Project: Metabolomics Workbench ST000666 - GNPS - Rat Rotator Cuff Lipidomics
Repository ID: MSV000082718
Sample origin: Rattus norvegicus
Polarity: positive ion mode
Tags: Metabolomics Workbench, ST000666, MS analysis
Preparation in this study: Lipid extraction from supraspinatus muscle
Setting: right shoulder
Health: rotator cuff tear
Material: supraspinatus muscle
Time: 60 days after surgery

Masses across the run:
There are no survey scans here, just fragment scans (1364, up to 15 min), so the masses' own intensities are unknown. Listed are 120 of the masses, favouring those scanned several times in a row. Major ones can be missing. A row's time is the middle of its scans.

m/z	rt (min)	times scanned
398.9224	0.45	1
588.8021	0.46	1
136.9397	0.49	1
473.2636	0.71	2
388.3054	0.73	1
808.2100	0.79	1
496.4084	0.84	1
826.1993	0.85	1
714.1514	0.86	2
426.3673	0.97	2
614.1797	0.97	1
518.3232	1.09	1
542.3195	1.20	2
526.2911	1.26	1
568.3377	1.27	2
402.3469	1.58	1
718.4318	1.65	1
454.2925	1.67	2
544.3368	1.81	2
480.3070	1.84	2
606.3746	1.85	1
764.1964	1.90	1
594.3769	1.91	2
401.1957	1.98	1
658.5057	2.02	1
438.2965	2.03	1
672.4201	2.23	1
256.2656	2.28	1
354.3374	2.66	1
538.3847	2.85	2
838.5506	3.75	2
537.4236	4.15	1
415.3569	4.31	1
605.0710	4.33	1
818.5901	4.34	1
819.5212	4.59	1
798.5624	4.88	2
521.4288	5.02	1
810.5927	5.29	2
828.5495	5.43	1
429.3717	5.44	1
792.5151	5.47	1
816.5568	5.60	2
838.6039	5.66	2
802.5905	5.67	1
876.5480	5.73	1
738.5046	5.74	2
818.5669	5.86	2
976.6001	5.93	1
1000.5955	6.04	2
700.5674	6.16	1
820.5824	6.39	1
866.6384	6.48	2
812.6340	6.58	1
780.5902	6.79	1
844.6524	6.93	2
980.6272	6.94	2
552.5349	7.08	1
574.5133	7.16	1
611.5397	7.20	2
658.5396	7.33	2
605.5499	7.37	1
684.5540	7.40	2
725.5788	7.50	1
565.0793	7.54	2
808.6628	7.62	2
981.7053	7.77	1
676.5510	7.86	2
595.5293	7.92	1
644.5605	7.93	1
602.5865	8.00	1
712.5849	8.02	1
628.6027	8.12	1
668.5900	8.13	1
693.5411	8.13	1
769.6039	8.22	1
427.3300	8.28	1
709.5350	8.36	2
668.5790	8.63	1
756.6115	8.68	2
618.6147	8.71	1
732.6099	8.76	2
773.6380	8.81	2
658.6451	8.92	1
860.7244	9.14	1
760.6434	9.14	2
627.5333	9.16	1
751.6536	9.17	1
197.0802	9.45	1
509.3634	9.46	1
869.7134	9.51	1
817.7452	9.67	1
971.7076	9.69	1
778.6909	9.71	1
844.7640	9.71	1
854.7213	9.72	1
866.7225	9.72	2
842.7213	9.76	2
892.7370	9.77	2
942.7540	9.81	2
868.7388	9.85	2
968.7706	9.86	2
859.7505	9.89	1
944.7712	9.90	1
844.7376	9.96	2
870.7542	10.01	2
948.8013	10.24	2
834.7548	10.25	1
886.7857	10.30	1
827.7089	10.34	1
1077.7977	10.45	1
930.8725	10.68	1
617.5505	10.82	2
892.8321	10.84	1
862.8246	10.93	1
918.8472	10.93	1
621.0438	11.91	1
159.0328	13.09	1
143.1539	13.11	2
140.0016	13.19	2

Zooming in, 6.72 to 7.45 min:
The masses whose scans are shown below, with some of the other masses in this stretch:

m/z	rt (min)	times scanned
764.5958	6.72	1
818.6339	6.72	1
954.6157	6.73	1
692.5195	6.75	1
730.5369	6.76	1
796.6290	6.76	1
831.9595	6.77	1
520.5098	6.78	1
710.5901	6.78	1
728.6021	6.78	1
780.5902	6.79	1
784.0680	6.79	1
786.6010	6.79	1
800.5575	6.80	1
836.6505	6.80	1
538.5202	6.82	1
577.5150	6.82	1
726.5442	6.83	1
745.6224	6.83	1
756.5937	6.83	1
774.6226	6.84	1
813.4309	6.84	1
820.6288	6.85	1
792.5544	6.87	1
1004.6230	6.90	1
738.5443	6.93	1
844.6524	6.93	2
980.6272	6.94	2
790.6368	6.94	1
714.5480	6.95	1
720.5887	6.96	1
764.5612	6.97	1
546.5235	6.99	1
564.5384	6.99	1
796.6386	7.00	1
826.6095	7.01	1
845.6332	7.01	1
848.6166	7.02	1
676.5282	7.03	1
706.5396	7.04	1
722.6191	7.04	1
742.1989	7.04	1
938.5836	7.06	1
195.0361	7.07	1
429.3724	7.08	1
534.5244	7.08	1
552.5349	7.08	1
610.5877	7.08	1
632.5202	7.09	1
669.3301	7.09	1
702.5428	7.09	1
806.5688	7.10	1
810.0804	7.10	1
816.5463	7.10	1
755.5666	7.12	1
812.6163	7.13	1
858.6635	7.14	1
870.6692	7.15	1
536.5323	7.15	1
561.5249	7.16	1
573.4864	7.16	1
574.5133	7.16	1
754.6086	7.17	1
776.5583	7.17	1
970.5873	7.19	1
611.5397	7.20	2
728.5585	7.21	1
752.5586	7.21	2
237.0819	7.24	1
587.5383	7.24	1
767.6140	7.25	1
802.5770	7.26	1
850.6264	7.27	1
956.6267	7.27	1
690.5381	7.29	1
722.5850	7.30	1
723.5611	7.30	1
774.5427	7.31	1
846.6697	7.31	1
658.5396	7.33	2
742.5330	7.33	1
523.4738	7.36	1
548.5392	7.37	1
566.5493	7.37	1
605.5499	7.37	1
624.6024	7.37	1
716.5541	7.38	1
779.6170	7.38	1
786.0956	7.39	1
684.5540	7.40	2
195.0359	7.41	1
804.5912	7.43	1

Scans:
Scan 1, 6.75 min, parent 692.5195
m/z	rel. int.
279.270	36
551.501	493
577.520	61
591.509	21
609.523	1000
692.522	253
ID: Lipid: PE 32:0 (C37H74NO8P, [M+H]+).
Fragment ions: 551.501 C35H67O4+ loss of C2H8NO4P; 609.523 C34H74O6P+ loss of C3HNO2; 692.522 precursor

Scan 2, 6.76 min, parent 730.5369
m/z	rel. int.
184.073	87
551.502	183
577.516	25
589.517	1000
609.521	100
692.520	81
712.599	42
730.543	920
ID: Precursor ion composition C40H77NO8P+; no structure assigned.
Fragment ions: 184.073 C5H15NO4P+; 551.502 C35H67O4+ loss of C5H10NO4P; 589.517 C38H69O4+ loss of C2H8NO4P; 609.521 C34H74O6P+ loss of C6H3NO2; 692.520 C37H75NO8P+ loss of C3H2; 730.543 precursor

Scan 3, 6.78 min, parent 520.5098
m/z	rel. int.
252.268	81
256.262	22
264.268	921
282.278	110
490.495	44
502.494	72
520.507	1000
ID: The ion is C34H66NO2+. Estimated probability 1.00. Likely class: Sphingolipids.
Fragment ions: 252.268 C17H34N+; 264.268 C18H34N+; 282.278 C18H36NO+; 490.495 C33H64NO+ loss of CH2O; 520.507 precursor

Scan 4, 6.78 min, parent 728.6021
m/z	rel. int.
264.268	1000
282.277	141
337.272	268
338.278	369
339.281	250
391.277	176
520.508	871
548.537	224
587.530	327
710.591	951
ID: HexCer 18:1;O2/18:0, C42H81NO8, [M+H]+; hexosylceramide by its class-specific fragments.
Fragment ions: 264.268 C18H34N+; 337.272 C21H37O3+; 520.508 C34H66NO2+; 548.537 C36H70NO2+ loss of C6H12O6; 710.591 C42H80NO7+ loss of H2O

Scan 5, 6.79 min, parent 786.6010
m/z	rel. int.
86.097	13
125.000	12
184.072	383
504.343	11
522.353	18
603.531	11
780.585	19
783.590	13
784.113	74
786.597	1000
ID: phosphatidylcholine; PC 36:2; C44H84NO8P; [M+H]+. Only the total of carbons and double bonds is known.
Fragment ions: 184.072 C5H15NO4P+; 522.353 C26H53NO7P+; 786.597 precursor

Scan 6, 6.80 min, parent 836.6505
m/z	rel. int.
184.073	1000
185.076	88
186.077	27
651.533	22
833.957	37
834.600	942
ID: Tentative composition C49H91NO7P+. Estimated probability 0.81.
Fragment ions: 184.073 C5H15NO4P+

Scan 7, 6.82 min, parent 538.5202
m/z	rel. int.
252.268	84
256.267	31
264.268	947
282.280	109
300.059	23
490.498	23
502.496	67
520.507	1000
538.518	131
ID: ceramide; Cer 18:1;O2/16:0; C34H67NO3; [M+H]+.
Fragment ions: 252.268 C17H34N+; 264.268 C18H34N+; 282.280 C18H36NO+; 502.496 C34H64NO+ loss of 2 H2O; 520.507 C34H66NO2+ loss of H2O; 538.518 precursor

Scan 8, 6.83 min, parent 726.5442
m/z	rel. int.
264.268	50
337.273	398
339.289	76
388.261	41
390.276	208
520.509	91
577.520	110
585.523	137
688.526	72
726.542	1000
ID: Lipid PE O-36:4 (C41H76NO7P, [M+H]+); chains and positions are not fixed. Estimated probability 0.94.
Fragment ions: 264.268 C18H34N+; 337.273 C21H37O3+; 339.289 C21H39O3+; 390.276 C20H41NO4P+; 520.509 C34H66NO2+; 577.520 C37H69O4+ loss of C4H8NO3P; 585.523 C39H69O3+ loss of C2H8NO4P; 688.526 C38H75NO7P+ loss of C3H2; 726.542 precursor

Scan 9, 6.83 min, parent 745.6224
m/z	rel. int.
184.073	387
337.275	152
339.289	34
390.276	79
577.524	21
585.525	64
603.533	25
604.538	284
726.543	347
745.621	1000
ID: Fragments are those of a sphingomyelin. Mass fits SM 37:1;O2, C42H85N2O6P, as [M+H]+.
Fragment ions: 184.073 C5H15NO4P+; 339.289 C21H39O3+; 390.276 C20H41NO4P+; 585.525 C39H69O3+; 745.621 precursor

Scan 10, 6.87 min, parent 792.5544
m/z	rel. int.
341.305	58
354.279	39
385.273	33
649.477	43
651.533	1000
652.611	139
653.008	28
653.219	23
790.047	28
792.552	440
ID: Level 3: PE 40:6 | C45H78NO8P | [M+H]+.
Fragment ions: 341.305 C21H41O3+; 792.552 precursor

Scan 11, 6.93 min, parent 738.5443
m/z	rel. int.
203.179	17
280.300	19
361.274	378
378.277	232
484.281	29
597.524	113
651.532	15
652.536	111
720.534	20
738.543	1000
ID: The ion is C42H77NO7P+. Estimated probability 1.00. Likely class: Glycerophospholipids.
Fragment ions: 203.179 C15H23+; 280.300 C19H38N+; 361.274 C23H37O3+; 484.281 C25H43NO6P+; 597.524 C40H69O3+ loss of C2H8NO4P; 720.534 C42H75NO6P+ loss of H2O; 738.543 precursor

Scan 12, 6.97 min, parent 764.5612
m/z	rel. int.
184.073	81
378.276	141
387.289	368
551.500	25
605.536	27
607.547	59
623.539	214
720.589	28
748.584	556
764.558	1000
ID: The ion is C44H79NO7P+. Estimated probability 0.98.
Fragment ions: 184.073 C5H15NO4P+; 378.276 C19H41NO4P+; 387.289 C25H39O3+; 551.500 C35H67O4+; 607.547 C42H71O2+ loss of C2H8NO5P; 623.539 C42H71O3+ loss of C2H8NO4P; 764.558 precursor

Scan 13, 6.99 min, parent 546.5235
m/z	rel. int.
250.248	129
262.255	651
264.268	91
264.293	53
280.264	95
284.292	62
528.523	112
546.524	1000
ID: The ion is C36H68NO2+. This ion alone may not settle the call.

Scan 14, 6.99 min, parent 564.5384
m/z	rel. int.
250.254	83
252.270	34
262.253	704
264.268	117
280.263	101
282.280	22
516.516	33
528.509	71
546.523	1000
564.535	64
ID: Tentatively the lipid Cer 36:2;O2 (C36H69NO3, [M+H]+). Estimated probability 0.58.
Fragment ions: 250.254 C17H32N+; 262.253 C18H32N+; 264.268 C18H34N+; 280.263 C18H34NO+; 546.523 C36H68NO2+ loss of H2O; 564.535 precursor

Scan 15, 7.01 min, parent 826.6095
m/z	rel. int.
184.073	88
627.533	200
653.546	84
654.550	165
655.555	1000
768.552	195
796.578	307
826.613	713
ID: Tentative composition C47H87NO8P+.

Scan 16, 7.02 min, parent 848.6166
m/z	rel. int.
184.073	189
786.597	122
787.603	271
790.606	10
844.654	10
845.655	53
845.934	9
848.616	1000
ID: Tentative composition C49H87NO8P+. Estimated probability 0.85. Likely class: Glycerophospholipids.
Fragment ions: 184.073 C5H15NO4P+; 848.616 precursor

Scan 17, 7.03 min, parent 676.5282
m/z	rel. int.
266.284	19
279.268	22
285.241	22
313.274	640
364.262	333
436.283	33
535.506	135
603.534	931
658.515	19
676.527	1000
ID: C37H75NO7P+; most likely C37H74NO7P as [M+H]+. No structure assigned. Estimated probability 0.99.
Fragment ions: 313.274 C19H37O3+; 535.506 C35H67O3+ loss of C2H8NO4P; 676.527 precursor

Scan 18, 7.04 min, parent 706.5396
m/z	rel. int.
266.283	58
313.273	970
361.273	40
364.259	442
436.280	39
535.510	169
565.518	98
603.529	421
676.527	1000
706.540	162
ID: Tentative composition C38H77NO8P+. Estimated probability 0.70.
Fragment ions: 266.283 C18H36N+; 313.273 C19H37O3+; 361.273 C23H37O3+; 364.259 C18H39NO4P+; 535.510 C35H67O3+ loss of C3H10NO5P; 565.518 C36H69O4+ loss of C2H8NO4P; 676.527 C37H75NO7P+ loss of CH2O; 706.540 precursor

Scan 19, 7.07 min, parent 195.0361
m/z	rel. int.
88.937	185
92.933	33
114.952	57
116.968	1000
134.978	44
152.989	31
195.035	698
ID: Reads as inorganic or metal-containing ion. Estimated probability 0.80.

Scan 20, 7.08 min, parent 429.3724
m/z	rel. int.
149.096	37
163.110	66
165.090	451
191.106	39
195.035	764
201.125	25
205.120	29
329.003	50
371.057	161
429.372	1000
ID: The ion is C29H49O2+. A better scan would help confirm this.

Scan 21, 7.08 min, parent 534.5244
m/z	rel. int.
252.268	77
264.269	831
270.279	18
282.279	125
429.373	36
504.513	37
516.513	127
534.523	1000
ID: The ion is C35H68NO2+. Estimated probability 1.00. Likely class: Sphingolipids.
Fragment ions: 252.268 C17H34N+; 264.269 C18H34N+; 282.279 C18H36NO+; 504.513 C34H66NO+ loss of CH2O; 516.513 C35H66NO+ loss of H2O; 534.523 precursor

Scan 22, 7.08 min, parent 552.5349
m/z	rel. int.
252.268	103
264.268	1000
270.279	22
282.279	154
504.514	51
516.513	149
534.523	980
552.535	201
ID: Fragments are those of a ceramide. Mass fits Cer 18:1;O2/17:0, C35H69NO3, as [M+H]+.
Fragment ions: 252.268 C17H34N+; 264.268 C18H34N+; 282.279 C18H36NO+; 504.514 C34H66NO+ loss of CH4O2; 516.513 C35H66NO+ loss of 2 H2O; 534.523 C35H68NO2+ loss of H2O; 552.535 precursor

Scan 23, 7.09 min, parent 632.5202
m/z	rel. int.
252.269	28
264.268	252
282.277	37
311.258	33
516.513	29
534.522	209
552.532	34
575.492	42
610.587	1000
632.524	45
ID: Tentative composition C39H70NO5+. A better scan would help confirm this. Much of the strong signal is not assigned to this ion.

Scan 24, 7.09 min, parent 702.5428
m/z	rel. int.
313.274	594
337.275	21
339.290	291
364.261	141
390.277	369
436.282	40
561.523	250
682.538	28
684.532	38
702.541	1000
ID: C39H77NO7P+; most likely C39H76NO7P as [M+H]+. No structure assigned. Estimated probability 0.97. Likely class: Glycerophospholipids.
Fragment ions: 313.274 C19H37O3+; 339.290 C21H39O3+; 390.277 C20H41NO4P+; 436.282 C21H43NO6P+; 561.523 C37H69O3+ loss of C2H8NO4P; 684.532 C39H75NO6P+ loss of H2O; 702.541 precursor

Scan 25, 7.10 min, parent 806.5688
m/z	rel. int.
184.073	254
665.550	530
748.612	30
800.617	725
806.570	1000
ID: Tentative composition C46H81NO8P+. Estimated probability 0.89. Likely class: Glycerophospholipids.
Fragment ions: 184.073 C5H15NO4P+; 665.550 C44H73O4+ loss of C2H8NO4P; 806.570 precursor

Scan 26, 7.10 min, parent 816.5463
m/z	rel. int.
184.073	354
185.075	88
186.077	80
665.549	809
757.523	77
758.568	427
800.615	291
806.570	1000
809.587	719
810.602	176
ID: Tentative composition C45H80NNaO8P+. A better scan would help confirm this.

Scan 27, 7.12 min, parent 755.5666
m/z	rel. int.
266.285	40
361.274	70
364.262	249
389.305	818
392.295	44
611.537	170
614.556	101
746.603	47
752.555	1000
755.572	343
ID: Tentative composition C42H80N2O7P+. A better scan would help confirm this.

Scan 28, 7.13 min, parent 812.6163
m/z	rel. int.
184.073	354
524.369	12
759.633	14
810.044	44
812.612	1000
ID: phosphatidylcholine; PC 38:3; C46H86NO8P; [M+H]+.
Fragment ions: 184.073 C5H15NO4P+; 812.612 precursor

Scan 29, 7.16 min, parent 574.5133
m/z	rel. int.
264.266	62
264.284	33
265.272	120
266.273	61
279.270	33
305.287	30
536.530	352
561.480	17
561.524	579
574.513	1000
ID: Tentative composition C35H69NNaO3+. A better scan would help confirm this.

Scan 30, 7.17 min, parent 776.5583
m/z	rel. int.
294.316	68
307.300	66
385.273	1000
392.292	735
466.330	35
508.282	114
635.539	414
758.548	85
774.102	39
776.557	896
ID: The ion is C45H79NO7P+. Estimated probability 1.00. Likely class: Glycerophospholipids.
Fragment ions: 294.316 C20H40N+; 307.300 C21H39O+; 392.292 C20H43NO4P+; 508.282 C27H43NO6P+; 635.539 C43H71O3+ loss of C2H8NO4P; 758.548 C45H77NO6P+ loss of H2O; 776.557 precursor

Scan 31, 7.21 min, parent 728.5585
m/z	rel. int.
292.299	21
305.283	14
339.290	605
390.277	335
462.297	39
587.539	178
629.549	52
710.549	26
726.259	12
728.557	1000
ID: Tentatively the lipid PE O-36:3 (C41H78NO7P, [M+H]+). Estimated probability 0.55.
Fragment ions: 339.290 C21H39O3+; 462.297 C23H45NO6P+; 587.539 C39H71O3+ loss of C2H8NO4P; 629.549 C41H73O4+; 710.549 C41H77NO6P+ loss of H2O; 728.557 precursor

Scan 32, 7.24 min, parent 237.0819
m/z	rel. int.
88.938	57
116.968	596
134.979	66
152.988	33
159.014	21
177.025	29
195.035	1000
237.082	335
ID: Reads as inorganic or metal-containing ion. Estimated probability 0.93.

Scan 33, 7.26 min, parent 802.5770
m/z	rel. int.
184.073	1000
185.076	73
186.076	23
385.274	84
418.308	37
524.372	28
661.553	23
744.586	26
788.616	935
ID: The ion is C47H81NO7P+. A better scan would help confirm this. Estimated probability 0.91.
Fragment ions: 184.073 C5H15NO4P+; 385.274 C25H37O3+

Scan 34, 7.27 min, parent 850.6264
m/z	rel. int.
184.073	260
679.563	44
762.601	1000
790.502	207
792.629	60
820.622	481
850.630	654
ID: Tentative composition C49H89NO8P+.
Fragment ions: 184.073 C5H15NO4P+; 792.629 C47H87NO6P+ loss of C2H2O2; 820.622 C48H87NO7P+ loss of CH2O; 850.630 precursor

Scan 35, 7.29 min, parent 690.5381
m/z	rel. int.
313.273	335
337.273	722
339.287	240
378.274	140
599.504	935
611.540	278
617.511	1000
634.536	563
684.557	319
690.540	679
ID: Reads as inorganic or metal-containing ion. Estimated probability 0.80.

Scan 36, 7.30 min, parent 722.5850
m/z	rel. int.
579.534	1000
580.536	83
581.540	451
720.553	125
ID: Tentative formulas, best first: C43H81NO5P+ 0.18.

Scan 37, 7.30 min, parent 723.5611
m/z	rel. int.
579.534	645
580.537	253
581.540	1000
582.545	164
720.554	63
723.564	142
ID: Tentative formulas, best first: C38H80N2O8P+ 0.15.

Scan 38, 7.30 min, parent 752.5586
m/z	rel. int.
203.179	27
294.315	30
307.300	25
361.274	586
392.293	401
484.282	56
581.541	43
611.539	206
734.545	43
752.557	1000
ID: The ion is C43H79NO7P+. Estimated probability 0.99. Likely class: Glycerophospholipids.
Fragment ions: 203.179 C15H23+; 294.315 C20H40N+; 307.300 C21H39O+; 361.274 C23H37O3+; 484.282 C25H43NO6P+; 611.539 C41H71O3+ loss of C2H8NO4P; 734.545 C43H77NO6P+ loss of H2O; 752.557 precursor

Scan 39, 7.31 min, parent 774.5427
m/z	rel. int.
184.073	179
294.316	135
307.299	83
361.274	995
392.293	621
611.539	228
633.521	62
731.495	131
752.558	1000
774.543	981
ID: The ion is C43H78NNaO7P+. This ion alone may not settle the call. Estimated probability 0.95.
Fragment ions: 294.316 C20H40N+; 307.299 C21H39O+; 361.274 C23H37O3+; 731.495 C41H73NaO7P+ loss of C2H5N; 774.543 precursor

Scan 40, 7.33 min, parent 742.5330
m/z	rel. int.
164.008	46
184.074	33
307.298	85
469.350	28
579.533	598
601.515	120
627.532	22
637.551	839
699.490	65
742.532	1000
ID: Tentative composition C39H78NNaO8P+. Estimated probability 0.75. Likely class: Glycerophospholipids. A better scan would help confirm this.
Fragment ions: 164.008 C2H8NNaO4P+; 601.515 C37H70NaO4+ loss of C2H8NO4P; 637.551 C36H78O6P+ loss of C3NNaO2; 699.490 C37H73NaO8P+ loss of C2H5N; 742.532 precursor

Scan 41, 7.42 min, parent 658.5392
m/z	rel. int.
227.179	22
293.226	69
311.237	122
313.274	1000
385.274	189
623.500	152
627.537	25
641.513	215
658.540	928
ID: The fragments point to diacylglycerol: DG 16:0_22:6, C41H68O5, [M+NH4]+.
Fragment ions: 293.226 C22H29+; 311.237 C22H31O+; 313.274 C19H37O3+; 385.274 C25H37O3+; 623.500 C41H67O4+ loss of H2O + NH3; 641.513 C41H69O5+ loss of NH3; 658.540 precursor

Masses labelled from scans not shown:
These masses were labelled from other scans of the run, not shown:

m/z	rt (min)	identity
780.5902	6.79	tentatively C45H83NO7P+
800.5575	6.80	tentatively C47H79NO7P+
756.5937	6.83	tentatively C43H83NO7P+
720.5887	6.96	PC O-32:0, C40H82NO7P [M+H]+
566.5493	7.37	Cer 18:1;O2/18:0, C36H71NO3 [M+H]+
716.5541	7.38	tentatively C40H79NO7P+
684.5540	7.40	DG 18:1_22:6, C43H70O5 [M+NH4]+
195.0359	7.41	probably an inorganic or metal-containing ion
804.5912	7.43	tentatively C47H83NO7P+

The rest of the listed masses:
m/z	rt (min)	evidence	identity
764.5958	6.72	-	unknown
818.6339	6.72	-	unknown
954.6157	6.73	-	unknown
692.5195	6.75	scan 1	PE 32:0, C37H74NO8P [M+H]+
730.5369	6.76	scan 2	C40H77NO8P+
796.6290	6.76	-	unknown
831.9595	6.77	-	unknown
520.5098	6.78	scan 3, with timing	probably [M+H-H2O]+ of the molecule that gives 538.5202 (Cer 18:1;O2/16:0)
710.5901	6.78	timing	probably [M+H-H2O]+ of the molecule that gives 728.6021 (HexCer 18:1;O2/18:0)
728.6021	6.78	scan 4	HexCer 18:1;O2/18:0, C42H81NO8 [M+H]+
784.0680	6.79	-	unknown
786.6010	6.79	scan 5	PC 36:2, C44H84NO8P [M+H]+
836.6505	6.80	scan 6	tentatively C49H91NO7P+
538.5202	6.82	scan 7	Cer 18:1;O2/16:0, C34H67NO3 [M+H]+
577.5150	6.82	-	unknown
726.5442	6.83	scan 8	PE O-36:4, C41H76NO7P [M+H]+
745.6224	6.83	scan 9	SM 37:1;O2, C42H85N2O6P [M+H]+
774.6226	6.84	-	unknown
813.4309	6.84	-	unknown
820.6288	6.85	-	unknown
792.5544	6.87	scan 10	PE 40:6, C45H78NO8P [M+H]+
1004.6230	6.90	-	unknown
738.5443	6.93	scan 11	C42H77NO7P+
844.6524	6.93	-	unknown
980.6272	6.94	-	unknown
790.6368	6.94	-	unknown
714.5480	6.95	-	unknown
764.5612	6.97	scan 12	C44H79NO7P+
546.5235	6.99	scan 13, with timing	probably [M+H-H2O]+ of the molecule that gives 564.5384 (tentatively Cer 36:2;O2)
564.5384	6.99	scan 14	tentatively Cer 36:2;O2, C36H69NO3 [M+H]+
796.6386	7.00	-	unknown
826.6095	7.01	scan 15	perhaps an isotope peak of C47H87NO8P+
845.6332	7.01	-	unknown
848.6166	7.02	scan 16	tentatively C49H87NO8P+
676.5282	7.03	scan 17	probably C37H74NO7P [M+H]+
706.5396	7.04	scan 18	tentatively C38H77NO8P+
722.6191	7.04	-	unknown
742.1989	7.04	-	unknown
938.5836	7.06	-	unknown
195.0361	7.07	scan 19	probably an inorganic or metal-containing ion
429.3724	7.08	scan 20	probably C29H49O2+
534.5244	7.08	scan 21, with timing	probably [M+H-H2O]+ of the molecule that gives 552.5349 (Cer 18:1;O2/17:0)
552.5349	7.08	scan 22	Cer 18:1;O2/17:0, C35H69NO3 [M+H]+
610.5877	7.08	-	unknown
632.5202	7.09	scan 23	tentatively C39H70NO5+ (the spectrum may be mixed)
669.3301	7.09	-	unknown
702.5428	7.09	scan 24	probably C39H76NO7P [M+H]+
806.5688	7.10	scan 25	tentatively C46H81NO8P+
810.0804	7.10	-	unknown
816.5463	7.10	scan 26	tentatively C45H80NNaO8P+
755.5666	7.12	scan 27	tentatively C42H80N2O7P+
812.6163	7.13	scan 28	PC 38:3, C46H86NO8P [M+H]+
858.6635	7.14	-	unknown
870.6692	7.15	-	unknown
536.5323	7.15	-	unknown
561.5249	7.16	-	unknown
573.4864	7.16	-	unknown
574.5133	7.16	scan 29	tentatively C35H69NNaO3+
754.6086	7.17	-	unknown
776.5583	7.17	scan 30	C45H79NO7P+
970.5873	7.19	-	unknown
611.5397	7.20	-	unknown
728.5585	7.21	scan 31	tentatively PE O-36:3, C41H78NO7P [M+H]+
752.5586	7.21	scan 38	C43H79NO7P+
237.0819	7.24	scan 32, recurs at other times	probably an inorganic or metal-containing ion (perhaps background, or a peak's tail)
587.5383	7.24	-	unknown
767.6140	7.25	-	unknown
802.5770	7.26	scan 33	probably C47H81NO7P+
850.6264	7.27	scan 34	tentatively C49H89NO8P+
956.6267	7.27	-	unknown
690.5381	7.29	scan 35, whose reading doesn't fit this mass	unknown
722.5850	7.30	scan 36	unknown
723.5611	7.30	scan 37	unknown
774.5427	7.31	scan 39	probably C43H78NNaO7P+
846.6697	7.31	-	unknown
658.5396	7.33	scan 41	DG 16:0_22:6, C41H68O5 [M+NH4]+
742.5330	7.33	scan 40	tentatively C39H78NNaO8P+
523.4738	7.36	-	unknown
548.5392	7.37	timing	probably [M+H-H2O]+ of the molecule that gives 566.5493 (Cer 18:1;O2/18:0)
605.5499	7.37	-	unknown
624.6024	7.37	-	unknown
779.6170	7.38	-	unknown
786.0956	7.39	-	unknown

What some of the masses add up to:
- At 6.78 min, 2 masses probably come from one molecule, HexCer 18:1;O2/18:0 (C42H81NO8): 728.6021 [M+H]+ and 710.5901 [M+H-H2O]+.
- At 6.82 min, 2 masses probably come from one molecule, Cer 18:1;O2/16:0 (C34H67NO3): 538.5202 [M+H]+ and 520.5098 [M+H-H2O]+.
- At 6.99 min, 2 masses probably come from one molecule, tentatively Cer 36:2;O2 (C36H69NO3): 564.5384 [M+H]+ and 546.5235 [M+H-H2O]+.
- At 7.08 min, 2 masses probably come from one molecule, Cer 18:1;O2/17:0 (C35H69NO3): 552.5349 [M+H]+ and 534.5244 [M+H-H2O]+.
- At 7.37 min, 2 masses probably come from one molecule, Cer 18:1;O2/18:0 (C36H71NO3): 566.5493 [M+H]+ and 548.5392 [M+H-H2O]+.